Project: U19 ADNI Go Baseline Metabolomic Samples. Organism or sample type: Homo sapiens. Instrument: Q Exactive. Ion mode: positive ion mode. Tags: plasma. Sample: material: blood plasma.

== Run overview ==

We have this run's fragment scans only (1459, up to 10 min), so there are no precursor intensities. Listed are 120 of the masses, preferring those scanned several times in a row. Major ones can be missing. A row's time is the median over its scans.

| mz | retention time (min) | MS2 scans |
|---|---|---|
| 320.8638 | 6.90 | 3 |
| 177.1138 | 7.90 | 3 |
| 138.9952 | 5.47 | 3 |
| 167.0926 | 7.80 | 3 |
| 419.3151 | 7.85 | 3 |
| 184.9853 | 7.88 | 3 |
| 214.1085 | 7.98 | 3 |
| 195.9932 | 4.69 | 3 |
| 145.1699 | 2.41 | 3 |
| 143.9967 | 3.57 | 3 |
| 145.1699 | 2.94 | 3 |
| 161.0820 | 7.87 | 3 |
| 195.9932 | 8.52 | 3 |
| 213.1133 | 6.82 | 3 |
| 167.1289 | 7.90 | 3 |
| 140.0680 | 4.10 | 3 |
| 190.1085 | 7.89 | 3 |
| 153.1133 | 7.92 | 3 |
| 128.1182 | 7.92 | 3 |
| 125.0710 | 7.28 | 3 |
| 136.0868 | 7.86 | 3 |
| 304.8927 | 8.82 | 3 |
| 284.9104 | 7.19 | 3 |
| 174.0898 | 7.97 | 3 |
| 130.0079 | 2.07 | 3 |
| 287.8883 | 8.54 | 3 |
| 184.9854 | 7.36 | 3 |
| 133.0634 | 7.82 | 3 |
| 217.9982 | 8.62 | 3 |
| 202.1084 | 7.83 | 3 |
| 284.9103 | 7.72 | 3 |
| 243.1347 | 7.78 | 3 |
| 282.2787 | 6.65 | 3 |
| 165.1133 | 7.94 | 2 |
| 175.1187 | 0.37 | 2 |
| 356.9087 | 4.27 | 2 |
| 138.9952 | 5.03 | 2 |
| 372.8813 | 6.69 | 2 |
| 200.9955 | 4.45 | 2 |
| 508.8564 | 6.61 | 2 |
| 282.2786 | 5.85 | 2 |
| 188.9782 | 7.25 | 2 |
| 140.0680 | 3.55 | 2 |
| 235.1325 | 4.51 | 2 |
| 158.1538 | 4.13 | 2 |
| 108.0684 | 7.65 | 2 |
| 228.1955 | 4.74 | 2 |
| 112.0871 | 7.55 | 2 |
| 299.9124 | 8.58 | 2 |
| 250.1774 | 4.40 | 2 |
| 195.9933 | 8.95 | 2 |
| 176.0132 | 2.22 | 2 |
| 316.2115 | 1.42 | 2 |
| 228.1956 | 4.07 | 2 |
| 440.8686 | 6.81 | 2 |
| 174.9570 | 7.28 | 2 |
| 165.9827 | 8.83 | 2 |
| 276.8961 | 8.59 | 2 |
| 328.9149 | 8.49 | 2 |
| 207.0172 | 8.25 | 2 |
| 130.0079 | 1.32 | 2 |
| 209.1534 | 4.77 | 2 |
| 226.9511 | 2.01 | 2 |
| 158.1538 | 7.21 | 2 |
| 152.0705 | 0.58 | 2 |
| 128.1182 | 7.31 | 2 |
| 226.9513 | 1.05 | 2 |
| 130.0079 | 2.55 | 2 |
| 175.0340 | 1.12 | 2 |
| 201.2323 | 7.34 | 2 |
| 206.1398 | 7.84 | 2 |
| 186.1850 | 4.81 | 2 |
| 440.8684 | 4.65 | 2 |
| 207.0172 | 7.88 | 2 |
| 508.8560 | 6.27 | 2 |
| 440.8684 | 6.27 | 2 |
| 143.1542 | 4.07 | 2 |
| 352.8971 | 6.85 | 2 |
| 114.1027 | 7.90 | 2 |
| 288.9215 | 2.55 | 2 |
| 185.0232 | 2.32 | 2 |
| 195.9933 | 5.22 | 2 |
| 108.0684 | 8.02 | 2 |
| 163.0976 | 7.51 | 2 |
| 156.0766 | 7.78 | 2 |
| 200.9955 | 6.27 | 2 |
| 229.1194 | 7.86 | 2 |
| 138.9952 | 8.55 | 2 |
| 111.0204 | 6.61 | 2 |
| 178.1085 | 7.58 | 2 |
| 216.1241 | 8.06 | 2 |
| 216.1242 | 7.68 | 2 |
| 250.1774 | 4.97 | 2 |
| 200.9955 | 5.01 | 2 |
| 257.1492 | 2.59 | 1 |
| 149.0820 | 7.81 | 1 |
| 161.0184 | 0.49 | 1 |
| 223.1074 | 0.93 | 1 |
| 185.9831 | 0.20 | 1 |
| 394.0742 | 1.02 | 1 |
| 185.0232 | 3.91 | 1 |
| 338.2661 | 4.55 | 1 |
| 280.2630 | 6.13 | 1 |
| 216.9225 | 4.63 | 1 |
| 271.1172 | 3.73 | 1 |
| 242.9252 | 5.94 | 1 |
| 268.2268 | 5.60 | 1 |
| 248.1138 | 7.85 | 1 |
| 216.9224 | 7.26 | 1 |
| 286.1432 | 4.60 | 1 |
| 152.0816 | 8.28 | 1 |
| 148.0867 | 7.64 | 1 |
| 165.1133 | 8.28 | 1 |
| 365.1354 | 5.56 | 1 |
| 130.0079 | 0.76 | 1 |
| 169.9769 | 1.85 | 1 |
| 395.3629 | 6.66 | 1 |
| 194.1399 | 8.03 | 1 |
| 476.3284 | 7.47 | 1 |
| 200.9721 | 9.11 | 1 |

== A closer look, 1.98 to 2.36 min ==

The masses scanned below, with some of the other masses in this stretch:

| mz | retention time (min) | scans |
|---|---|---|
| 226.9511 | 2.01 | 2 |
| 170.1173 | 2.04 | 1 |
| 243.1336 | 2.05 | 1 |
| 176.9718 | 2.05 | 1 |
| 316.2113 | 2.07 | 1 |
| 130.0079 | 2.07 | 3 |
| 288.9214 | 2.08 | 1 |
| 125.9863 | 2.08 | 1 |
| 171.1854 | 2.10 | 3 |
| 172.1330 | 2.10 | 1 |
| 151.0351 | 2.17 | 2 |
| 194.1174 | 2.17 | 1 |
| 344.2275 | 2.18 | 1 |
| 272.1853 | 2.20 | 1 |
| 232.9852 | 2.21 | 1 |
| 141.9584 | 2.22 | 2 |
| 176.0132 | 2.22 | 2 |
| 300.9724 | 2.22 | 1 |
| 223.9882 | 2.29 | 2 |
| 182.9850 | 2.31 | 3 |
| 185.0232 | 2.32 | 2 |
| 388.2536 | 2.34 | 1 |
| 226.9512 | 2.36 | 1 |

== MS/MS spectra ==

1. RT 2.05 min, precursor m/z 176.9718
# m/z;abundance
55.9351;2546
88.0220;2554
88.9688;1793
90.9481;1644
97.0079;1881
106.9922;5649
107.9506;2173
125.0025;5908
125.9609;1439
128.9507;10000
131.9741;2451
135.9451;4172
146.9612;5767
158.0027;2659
Reads as inorganic or metal-containing ion. Confidence 0.80.

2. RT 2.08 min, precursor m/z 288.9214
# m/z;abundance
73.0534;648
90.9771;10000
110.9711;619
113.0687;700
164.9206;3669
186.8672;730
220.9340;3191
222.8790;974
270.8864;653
Reads as inorganic or metal-containing ion. A better scan would help confirm this. Confidence 0.78.

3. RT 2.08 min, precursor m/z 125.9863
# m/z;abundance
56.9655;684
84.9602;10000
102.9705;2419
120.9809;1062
Probably not a sample metabolite as such: calcium adduct ion, CaC3H4NO2+. Confidence 0.65.

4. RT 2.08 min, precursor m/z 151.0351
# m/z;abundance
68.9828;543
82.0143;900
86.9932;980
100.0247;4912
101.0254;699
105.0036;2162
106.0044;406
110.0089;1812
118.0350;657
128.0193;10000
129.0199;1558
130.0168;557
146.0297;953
Probably not a sample metabolite as such: magnesium adduct ion, MgC5H7N2O2+. Confidence 0.79.

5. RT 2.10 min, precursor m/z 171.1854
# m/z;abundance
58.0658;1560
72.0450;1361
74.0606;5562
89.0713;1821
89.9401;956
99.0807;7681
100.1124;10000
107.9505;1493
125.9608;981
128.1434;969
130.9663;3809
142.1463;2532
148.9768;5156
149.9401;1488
Fragment formulas: 128.1434 C8H18N+, 100.1124 C6H14N+, 58.0658 C3H8N+. Likely formula C10H22N2 ([M+H]+, ion C10H23N2+). Much of the strong signal is not assigned to this ion.

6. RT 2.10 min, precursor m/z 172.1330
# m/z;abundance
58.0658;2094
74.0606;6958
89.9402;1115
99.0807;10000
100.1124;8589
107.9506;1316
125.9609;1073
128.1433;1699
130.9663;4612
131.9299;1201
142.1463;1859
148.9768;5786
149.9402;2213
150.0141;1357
Losses from the precursor: CO2 to 128.1433. Likely formula C9H17NO2 ([M+H]+, ion C9H18NO2+). Confidence 0.84.

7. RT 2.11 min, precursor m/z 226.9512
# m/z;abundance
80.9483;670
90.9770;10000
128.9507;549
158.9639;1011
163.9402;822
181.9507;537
Reads as salt cluster ion. Confidence 0.80.

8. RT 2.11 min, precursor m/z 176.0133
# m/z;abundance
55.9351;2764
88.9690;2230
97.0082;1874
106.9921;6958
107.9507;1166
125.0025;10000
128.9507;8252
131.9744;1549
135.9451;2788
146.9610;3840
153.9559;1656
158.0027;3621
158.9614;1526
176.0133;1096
Reads as inorganic or metal-containing ion. A better scan would help confirm this. Confidence 0.78.

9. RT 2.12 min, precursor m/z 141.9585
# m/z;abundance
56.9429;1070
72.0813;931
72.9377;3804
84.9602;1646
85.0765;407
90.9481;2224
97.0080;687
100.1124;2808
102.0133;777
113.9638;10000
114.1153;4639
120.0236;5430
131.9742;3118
Reads as inorganic or metal-containing ion. Confidence 0.80.

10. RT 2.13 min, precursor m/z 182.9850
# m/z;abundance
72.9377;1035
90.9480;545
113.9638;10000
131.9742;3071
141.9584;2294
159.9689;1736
Reads as inorganic or metal-containing ion. Confidence 0.80.

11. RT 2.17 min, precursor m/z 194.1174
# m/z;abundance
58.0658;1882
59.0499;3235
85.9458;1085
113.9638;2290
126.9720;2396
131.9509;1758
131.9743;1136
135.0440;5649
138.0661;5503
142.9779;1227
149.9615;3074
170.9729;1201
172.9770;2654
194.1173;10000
Losses from the precursor: C3H9N to 135.0440. Composition C11H16NO2+; not identified further. A better scan would help confirm this.

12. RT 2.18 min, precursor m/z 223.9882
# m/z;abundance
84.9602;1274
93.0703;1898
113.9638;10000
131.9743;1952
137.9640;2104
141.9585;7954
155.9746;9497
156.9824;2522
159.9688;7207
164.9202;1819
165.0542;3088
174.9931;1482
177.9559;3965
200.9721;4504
Reads as inorganic or metal-containing ion. Confidence 0.80.

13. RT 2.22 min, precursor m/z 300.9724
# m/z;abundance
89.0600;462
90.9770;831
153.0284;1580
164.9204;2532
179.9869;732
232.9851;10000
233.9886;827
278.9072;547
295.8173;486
Reads as inorganic or metal-containing ion. Confidence 0.80.

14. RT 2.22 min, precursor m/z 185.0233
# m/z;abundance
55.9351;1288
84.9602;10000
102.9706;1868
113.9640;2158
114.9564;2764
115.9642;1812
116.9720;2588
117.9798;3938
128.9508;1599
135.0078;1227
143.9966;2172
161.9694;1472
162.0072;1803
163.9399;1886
Reads as inorganic or metal-containing ion. Confidence 0.80.

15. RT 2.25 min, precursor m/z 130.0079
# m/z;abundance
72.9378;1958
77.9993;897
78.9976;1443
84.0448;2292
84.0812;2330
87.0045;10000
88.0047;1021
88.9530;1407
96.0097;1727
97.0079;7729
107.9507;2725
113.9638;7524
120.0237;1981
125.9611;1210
Formula: undetermined. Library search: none.

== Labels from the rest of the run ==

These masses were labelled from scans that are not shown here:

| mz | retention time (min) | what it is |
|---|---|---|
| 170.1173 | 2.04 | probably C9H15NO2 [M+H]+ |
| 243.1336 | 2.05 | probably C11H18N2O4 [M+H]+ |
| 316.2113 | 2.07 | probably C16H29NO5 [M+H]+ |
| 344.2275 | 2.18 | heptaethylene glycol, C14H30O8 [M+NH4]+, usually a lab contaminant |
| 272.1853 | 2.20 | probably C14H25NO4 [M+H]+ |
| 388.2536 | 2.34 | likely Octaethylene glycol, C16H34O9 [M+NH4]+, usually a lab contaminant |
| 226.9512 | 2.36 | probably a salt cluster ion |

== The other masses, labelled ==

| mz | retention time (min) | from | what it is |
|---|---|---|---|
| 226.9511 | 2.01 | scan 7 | probably a salt cluster ion |
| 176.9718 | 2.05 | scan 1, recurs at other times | probably an inorganic or metal-containing ion (perhaps background, or a peak's tail) |
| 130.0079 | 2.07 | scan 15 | unassigned |
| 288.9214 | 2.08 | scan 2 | probably an inorganic or metal-containing ion |
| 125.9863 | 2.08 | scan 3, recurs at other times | probably a calcium adduct ion (perhaps background, or a peak's tail) |
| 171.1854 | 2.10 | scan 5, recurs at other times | probably C10H22N2 [M+H]+ (the spectrum may be mixed) (perhaps background, or a peak's tail) |
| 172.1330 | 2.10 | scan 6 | probably C9H17NO2 [M+H]+ |
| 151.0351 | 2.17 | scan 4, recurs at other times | probably a magnesium adduct ion (perhaps background, or a peak's tail) |
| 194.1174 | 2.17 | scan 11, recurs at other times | probably C11H16NO2+ (perhaps background, or a peak's tail) |
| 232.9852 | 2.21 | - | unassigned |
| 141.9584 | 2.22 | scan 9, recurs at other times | probably an inorganic or metal-containing ion (perhaps background, or a peak's tail) |
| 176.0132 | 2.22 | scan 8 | probably an inorganic or metal-containing ion |
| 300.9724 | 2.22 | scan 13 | probably an inorganic or metal-containing ion |
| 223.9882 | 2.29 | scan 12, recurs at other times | probably an inorganic or metal-containing ion (perhaps background, or a peak's tail) |
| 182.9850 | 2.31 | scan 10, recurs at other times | probably an inorganic or metal-containing ion (perhaps background, or a peak's tail) |
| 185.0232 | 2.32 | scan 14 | probably an inorganic or metal-containing ion |